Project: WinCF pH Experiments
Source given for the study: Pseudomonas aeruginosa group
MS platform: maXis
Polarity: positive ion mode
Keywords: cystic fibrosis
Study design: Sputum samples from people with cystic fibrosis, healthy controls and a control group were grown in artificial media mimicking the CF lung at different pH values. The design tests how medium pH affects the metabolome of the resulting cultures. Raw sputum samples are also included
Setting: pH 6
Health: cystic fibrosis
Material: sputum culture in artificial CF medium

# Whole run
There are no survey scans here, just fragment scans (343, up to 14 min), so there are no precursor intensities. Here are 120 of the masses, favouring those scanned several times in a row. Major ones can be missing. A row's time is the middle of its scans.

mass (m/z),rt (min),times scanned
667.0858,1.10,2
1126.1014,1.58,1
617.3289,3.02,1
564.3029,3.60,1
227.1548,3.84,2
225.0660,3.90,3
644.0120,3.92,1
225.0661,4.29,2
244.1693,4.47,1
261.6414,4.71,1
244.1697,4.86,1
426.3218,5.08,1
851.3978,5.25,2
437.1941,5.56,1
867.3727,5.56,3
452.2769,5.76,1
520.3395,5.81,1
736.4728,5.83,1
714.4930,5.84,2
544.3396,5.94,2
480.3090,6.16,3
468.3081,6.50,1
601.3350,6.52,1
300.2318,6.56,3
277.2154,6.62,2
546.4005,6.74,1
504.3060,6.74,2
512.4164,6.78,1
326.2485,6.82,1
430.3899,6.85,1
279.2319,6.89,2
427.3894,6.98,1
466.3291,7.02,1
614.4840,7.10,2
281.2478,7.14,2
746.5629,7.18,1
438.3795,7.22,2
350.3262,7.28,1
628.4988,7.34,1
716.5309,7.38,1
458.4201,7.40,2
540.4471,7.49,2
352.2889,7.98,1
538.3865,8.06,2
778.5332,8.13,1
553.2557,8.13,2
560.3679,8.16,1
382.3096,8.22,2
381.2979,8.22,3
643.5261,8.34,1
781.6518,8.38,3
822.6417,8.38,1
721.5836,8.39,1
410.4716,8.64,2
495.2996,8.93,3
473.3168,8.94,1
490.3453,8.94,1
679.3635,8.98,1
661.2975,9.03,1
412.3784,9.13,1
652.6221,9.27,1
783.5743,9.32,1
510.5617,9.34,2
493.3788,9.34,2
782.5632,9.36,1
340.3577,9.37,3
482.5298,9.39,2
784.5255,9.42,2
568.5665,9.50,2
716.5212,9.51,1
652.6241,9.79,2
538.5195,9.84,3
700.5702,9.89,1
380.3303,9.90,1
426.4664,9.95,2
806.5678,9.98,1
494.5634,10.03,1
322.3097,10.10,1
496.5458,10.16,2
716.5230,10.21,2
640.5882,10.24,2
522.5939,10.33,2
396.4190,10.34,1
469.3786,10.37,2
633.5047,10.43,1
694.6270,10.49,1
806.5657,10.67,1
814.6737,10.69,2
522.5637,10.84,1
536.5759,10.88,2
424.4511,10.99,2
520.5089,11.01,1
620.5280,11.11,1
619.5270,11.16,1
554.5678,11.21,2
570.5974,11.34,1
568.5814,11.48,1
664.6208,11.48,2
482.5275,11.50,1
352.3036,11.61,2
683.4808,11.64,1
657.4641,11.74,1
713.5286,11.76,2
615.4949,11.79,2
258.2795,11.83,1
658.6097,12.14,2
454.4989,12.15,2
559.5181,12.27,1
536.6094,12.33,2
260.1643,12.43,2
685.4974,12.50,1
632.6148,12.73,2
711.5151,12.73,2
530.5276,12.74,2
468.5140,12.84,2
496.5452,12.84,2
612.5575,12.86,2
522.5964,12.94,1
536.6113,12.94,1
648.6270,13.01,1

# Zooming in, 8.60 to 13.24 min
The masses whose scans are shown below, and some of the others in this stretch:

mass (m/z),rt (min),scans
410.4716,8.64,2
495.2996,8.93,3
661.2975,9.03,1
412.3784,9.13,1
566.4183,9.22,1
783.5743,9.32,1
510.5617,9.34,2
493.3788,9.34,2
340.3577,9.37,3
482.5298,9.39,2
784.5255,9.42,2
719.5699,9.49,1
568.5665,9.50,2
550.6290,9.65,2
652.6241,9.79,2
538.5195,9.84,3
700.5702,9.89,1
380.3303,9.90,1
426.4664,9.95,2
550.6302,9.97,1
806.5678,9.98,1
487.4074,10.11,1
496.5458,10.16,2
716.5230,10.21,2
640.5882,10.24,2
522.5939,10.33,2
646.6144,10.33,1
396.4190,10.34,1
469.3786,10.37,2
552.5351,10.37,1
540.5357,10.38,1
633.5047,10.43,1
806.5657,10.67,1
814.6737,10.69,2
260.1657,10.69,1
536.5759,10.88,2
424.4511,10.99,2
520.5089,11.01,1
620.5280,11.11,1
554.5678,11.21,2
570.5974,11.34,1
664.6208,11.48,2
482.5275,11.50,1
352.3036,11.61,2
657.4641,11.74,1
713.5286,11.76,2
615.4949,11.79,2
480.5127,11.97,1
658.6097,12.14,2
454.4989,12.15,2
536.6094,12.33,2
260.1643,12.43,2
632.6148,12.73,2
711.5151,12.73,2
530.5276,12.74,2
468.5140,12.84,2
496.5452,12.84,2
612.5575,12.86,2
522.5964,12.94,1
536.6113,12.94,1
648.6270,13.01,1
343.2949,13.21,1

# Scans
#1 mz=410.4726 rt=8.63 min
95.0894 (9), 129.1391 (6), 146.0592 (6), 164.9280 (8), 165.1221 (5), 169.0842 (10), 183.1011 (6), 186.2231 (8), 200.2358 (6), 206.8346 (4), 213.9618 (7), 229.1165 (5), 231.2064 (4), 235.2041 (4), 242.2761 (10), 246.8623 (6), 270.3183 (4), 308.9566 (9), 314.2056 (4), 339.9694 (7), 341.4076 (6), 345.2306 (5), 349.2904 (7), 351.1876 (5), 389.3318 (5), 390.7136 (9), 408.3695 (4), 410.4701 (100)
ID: Best ion formula, uncertain: C28H60N+.

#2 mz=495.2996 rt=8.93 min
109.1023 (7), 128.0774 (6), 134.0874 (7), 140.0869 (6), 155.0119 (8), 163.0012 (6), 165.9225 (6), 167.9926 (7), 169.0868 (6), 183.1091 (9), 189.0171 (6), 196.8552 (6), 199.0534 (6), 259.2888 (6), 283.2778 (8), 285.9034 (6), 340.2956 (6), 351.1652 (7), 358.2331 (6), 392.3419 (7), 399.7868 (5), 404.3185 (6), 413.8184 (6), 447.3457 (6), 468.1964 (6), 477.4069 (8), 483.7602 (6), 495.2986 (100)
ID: Best ion formula, uncertain: C29H45NaO3P+. Another ion of the same compound would help confirm this.

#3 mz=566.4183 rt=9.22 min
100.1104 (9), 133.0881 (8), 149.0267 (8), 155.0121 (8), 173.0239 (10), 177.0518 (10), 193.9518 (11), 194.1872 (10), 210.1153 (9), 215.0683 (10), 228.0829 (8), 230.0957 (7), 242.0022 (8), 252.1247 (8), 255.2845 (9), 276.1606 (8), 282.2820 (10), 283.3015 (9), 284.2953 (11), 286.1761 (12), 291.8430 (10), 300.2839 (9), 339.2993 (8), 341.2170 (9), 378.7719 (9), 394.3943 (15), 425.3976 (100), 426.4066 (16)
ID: Best ion formula, uncertain: C29H61NO7P+. Likely class: Glycerophospholipids.
Peak assignments: 215.0683: C6H16O6P+; 276.1606: C16H22NO3+; 284.2953: C18H38NO+; 286.1761: C11H29NO5P+; 425.3976: C27H53O3+ loss of C2H8NO4P

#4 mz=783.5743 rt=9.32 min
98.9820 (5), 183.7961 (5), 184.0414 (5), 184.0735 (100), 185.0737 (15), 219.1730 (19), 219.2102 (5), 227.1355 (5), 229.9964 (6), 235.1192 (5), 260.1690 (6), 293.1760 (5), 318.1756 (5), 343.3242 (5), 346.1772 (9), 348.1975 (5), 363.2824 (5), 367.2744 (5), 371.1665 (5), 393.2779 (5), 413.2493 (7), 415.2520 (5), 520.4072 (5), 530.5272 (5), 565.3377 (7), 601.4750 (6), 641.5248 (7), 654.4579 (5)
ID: A weak lead: PC 36:4, C44H80NO8P, [M+H]+. What was isolated is the M+1 isotope of that ion.

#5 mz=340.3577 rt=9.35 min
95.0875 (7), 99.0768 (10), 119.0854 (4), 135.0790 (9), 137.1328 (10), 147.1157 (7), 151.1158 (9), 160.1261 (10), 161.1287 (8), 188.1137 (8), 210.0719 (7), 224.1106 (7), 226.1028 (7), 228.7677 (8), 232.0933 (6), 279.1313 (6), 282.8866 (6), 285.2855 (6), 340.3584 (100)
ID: Best ion formula, uncertain: C22H46NO+. This scan alone may not settle the call.

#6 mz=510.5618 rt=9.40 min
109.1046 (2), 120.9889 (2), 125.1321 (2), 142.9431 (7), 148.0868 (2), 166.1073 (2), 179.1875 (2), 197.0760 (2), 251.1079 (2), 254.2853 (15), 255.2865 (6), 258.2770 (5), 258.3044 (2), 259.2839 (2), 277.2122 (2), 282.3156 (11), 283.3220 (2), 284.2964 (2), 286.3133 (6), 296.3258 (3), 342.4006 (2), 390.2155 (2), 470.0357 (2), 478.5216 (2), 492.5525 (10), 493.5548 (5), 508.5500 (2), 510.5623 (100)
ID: Best ion formula, uncertain: C34H72NO+.

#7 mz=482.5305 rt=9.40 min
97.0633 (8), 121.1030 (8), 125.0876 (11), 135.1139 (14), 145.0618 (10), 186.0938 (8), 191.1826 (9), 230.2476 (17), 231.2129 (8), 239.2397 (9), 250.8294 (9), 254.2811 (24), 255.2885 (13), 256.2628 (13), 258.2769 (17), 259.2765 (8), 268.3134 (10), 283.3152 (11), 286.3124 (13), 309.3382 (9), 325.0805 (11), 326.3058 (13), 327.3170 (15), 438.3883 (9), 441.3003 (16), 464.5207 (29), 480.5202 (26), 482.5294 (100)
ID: Ion formula C32H68NO+; adduct and structure open. This scan alone may not settle the call.

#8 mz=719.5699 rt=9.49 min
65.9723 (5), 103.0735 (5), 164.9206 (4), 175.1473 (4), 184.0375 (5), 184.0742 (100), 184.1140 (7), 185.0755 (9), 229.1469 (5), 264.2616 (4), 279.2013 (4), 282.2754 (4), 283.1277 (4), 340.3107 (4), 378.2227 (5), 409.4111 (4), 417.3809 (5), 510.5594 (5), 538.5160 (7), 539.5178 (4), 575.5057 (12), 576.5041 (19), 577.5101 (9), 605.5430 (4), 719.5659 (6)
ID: A weak lead: SM 34:1;O3, C39H79N2O7P, [M+H]+.
Peak assignments: 175.1473: C13H19+; 184.0375: C4H11NO5P+; 184.0742: C5H15NO4P+; 510.5594: C34H72NO+; 538.5160: C34H68NO3+ loss of C5H12NO4P; 539.5178: C38H67O+; 719.5659: precursor

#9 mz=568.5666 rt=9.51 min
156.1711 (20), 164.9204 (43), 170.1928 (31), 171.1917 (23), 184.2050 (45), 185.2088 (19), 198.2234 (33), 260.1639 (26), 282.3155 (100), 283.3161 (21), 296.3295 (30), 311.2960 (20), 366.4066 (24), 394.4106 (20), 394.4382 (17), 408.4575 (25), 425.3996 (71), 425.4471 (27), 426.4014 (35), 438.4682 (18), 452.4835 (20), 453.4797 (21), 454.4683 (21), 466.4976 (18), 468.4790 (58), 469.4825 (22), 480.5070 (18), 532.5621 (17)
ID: Best ion formula, uncertain: C36H74NO3+.

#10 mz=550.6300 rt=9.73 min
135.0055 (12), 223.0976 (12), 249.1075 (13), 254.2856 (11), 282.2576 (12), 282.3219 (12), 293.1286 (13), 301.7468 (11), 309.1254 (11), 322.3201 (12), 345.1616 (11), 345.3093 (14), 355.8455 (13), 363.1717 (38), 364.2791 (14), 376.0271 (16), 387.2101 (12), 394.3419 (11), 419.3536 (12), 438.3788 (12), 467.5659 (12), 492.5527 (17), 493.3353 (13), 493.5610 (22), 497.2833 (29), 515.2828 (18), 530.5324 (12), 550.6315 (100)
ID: Best ion formula, uncertain: C38H80N+. This scan alone may not settle the call. Much of the strong signal is not assigned to this ion.

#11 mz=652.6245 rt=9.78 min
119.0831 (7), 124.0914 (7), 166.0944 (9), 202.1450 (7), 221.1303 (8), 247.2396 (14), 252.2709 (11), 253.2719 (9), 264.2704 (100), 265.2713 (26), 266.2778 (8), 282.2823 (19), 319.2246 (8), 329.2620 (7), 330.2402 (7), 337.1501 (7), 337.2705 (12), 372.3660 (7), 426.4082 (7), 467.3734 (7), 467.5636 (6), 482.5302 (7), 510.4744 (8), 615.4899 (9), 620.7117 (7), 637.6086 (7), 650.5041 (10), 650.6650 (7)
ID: Ion formula C41H82NO4+; adduct and structure open. This scan alone may not settle the call.

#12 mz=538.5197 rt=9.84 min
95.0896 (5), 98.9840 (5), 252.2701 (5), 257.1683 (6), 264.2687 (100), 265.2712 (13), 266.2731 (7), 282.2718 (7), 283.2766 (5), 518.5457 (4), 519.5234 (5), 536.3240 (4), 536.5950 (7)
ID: A weak lead: Cer 34:1;O2, C34H67NO3, [M+H]+.
Peak assignments: 264.2687: C18H34N+

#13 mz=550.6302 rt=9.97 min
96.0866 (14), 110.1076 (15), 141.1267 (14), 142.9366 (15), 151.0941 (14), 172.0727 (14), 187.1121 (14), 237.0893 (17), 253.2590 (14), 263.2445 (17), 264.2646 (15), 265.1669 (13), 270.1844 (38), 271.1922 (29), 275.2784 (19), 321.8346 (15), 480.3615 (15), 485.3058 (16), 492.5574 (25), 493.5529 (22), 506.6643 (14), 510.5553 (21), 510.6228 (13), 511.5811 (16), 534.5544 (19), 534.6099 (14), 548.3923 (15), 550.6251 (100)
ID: Best ion formula, uncertain: C38H80N+. This scan alone may not settle the call. Much of the strong signal is not assigned to this ion.

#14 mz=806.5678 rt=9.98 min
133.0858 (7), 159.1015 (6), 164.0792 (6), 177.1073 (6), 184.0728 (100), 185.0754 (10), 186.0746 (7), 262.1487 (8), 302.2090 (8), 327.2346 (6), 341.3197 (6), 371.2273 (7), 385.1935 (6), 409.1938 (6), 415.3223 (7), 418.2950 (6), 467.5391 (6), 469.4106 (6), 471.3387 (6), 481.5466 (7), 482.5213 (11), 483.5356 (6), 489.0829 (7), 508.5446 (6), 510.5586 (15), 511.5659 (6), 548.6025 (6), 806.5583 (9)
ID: Lipid: PC 38:6 (C46H80NO8P, [M+H]+).
Peak assignments: 159.1015: C8H15O3+; 184.0728: C5H15NO4P+; 341.3197: C25H41+; 418.2950: C25H40NO4+; 508.5446: C34H70NO+; 510.5586: C34H72NO+

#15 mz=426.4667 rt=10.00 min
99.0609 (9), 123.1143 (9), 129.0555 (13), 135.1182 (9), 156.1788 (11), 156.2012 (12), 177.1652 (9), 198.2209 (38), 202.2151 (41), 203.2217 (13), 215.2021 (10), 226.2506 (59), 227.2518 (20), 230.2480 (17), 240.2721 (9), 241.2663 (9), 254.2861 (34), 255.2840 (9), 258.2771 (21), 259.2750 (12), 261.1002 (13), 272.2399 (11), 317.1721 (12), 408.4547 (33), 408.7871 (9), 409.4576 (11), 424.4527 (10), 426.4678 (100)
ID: Best ion formula, uncertain: C28H60NO+.

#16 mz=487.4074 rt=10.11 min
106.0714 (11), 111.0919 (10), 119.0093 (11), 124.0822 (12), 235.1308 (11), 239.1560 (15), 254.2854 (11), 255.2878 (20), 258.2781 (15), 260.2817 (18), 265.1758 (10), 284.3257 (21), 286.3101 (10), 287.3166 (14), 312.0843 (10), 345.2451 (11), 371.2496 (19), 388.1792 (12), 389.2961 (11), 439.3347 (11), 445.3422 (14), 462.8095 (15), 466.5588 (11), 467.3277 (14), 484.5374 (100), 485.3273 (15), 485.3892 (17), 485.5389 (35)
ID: Losses from the precursor: C8H13NO5 to 284.3257. By mass alone: 111.0919 C6H11N2+.

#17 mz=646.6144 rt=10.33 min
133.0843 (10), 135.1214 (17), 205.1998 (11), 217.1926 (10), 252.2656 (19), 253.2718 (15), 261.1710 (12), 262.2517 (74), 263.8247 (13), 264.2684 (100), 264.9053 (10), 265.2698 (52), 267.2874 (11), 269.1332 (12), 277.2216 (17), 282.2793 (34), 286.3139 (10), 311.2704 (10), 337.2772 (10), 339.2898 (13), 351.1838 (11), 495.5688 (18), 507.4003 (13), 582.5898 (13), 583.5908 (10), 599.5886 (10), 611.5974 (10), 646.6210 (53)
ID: Lipid: Cer 42:3;O2 (C42H79NO3, [M+H]+). Only the total of carbons and double bonds is known.
Peak assignments: 262.2517: C18H32N+; 264.2684: C18H34N+; 282.2793: C18H36NO+; 339.2898: C21H39O3+; 611.5974: C42H77NO+•

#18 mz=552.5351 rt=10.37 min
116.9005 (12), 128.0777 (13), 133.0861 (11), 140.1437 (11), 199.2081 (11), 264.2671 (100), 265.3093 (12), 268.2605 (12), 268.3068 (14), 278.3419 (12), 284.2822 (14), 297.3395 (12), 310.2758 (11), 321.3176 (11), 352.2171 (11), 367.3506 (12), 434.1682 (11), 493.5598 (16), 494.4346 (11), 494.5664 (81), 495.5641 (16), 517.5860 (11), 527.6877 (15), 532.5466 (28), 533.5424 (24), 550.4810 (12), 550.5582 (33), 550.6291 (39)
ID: A weak lead: Cer 35:1;O2, C35H69NO3, [M+H]+. Much of the strong signal is not assigned to this ion.

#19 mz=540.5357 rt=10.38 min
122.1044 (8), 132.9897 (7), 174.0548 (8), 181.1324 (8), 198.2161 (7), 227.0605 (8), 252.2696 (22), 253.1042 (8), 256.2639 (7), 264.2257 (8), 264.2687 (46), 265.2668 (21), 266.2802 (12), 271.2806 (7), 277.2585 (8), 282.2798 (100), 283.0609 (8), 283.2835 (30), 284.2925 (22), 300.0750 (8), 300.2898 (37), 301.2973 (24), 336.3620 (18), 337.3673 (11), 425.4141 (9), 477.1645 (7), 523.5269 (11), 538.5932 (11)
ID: Best ion formula, uncertain: C34H70NO3+.
Peak assignments: 252.2696: C17H34N+; 256.2639: C16H34NO+; 264.2687: C18H34N+; 282.2798: C18H36NO+; 300.2898: C18H38NO2+; 336.3620: C23H46N+

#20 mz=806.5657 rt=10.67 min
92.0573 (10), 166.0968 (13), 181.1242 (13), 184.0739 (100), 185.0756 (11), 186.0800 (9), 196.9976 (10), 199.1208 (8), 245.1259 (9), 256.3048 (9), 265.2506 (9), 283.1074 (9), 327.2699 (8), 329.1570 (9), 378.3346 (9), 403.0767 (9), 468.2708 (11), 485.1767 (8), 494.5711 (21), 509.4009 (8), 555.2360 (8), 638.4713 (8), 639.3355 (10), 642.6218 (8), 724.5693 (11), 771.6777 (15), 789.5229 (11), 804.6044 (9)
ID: Best ion formula, uncertain: C44H82NNaO8P+. This spectrum alone may not be enough to confirm it.
Peak assignments: 196.9976: C6H7NaO4P+; 327.2699: C23H35O+; 642.6218: C43H80NO2+ loss of CH2NaO6P

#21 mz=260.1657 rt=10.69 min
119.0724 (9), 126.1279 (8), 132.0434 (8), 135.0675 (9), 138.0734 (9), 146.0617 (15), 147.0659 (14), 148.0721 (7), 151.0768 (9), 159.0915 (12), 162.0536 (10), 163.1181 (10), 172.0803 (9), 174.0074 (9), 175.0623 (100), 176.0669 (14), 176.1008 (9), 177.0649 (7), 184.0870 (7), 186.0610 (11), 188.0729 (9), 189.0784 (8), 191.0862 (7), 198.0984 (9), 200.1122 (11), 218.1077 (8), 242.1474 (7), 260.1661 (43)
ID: C16H22NO2+; most likely C16H21NO2 as [M+H]+. No structure assigned. Likely class: Quinolines and derivatives.
Ranked candidates for C16H21NO2 [M+H]+: 22% 2-heptyl-3-hydroxy-4(1H)-Quinolone, CCCCCCCc1nc2ccccc2c(O)c1O; 78% something else
Peak assignments: 126.1279: C8H16N+ loss of C8H6O2; 132.0434: C8H6NO+ loss of C8H16O; 175.0623: C10H9NO2+•; 260.1661: precursor

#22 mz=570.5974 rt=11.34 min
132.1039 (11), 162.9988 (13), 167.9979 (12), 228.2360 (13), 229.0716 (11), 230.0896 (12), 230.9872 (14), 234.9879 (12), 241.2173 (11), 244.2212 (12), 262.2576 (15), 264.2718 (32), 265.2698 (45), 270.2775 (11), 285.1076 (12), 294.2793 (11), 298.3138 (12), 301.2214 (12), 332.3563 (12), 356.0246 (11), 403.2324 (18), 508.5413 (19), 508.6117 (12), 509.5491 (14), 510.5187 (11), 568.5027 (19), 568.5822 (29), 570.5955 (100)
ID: Unassigned.

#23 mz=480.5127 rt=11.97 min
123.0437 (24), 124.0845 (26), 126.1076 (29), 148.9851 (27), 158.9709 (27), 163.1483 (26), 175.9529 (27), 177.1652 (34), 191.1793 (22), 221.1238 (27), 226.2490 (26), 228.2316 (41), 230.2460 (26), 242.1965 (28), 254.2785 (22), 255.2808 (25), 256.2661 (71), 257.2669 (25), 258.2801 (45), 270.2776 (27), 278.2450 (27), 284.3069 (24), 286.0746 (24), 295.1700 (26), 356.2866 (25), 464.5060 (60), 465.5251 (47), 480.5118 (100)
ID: Best ion formula, uncertain: C32H66NO+. This scan alone may not settle the call. Much of the strong signal is not assigned to this ion.

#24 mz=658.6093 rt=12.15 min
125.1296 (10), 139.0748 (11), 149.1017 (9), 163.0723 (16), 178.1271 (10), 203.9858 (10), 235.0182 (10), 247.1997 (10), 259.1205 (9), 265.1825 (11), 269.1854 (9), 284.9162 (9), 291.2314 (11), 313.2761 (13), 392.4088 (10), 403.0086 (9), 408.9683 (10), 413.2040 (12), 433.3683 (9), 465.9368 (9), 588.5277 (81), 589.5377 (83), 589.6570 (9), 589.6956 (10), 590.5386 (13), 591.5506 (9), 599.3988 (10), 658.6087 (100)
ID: Best ion formula, uncertain: C41H81NNaO3+. Another ion of the same compound would help confirm this.

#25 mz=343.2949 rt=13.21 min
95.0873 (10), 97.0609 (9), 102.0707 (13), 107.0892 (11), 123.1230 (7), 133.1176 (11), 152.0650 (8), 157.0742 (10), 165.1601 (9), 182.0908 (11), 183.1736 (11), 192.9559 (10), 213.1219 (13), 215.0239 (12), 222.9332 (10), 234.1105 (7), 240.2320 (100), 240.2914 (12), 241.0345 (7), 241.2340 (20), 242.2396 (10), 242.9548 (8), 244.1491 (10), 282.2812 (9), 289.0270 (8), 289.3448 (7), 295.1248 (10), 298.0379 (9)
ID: Ion formula C19H39N2O3+; adduct and structure open.

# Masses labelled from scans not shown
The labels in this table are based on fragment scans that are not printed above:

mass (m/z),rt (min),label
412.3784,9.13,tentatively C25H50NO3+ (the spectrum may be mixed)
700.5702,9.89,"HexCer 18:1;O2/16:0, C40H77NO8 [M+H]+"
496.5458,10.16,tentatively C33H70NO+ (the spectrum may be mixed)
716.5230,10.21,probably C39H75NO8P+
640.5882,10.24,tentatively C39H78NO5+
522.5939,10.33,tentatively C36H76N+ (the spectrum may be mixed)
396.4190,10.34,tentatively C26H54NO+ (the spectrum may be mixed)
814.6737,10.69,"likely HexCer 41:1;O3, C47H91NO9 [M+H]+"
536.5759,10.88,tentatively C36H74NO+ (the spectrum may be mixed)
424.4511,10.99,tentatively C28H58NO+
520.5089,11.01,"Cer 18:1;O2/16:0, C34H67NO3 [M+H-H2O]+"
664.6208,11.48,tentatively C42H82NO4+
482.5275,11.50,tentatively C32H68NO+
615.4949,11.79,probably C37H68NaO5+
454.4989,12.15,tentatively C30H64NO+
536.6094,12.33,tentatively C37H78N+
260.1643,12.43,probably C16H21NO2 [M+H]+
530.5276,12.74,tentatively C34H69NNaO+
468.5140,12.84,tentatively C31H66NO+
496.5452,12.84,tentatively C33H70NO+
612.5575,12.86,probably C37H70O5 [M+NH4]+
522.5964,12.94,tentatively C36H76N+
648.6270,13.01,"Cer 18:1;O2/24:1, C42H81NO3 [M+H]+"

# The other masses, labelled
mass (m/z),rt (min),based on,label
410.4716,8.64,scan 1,tentatively C28H60N+
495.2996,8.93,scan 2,tentatively C29H45NaO3P+
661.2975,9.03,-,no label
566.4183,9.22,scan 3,tentatively C29H61NO7P+
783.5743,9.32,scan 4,perhaps an isotope peak of C44H81NO8P+
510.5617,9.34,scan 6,tentatively C34H72NO+
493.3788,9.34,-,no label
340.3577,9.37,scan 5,tentatively C22H46NO+
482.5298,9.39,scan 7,probably C32H68NO+
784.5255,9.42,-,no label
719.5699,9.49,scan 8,"tentatively SM 34:1;O3, C39H79N2O7P [M+H]+"
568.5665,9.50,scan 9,tentatively C36H74NO3+
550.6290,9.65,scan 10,tentatively C38H80N+ (the spectrum may be mixed)
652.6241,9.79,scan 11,probably C41H82NO4+
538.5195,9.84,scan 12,"tentatively Cer 34:1;O2, C34H67NO3 [M+H]+"
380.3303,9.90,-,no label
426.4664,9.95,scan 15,tentatively C28H60NO+
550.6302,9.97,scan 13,tentatively C38H80N+ (the spectrum may be mixed)
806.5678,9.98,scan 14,"PC 38:6, C46H80NO8P [M+H]+"
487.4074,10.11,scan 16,no label
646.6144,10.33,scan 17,"Cer 42:3;O2, C42H79NO3 [M+H]+"
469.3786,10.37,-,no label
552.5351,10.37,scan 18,"tentatively Cer 35:1;O2, C35H69NO3 [M+H]+ (the spectrum may be mixed)"
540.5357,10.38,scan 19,tentatively C34H70NO3+
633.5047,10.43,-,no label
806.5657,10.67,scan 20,tentatively C44H82NNaO8P+
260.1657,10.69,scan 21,probably C16H21NO2 [M+H]+
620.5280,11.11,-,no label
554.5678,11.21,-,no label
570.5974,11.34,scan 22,no label
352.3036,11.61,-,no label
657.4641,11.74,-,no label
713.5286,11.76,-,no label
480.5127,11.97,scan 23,tentatively C32H66NO+ (the spectrum may be mixed)
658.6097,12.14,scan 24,tentatively C41H81NNaO3+
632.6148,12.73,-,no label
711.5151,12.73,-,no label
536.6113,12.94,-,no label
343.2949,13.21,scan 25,probably C19H39N2O3+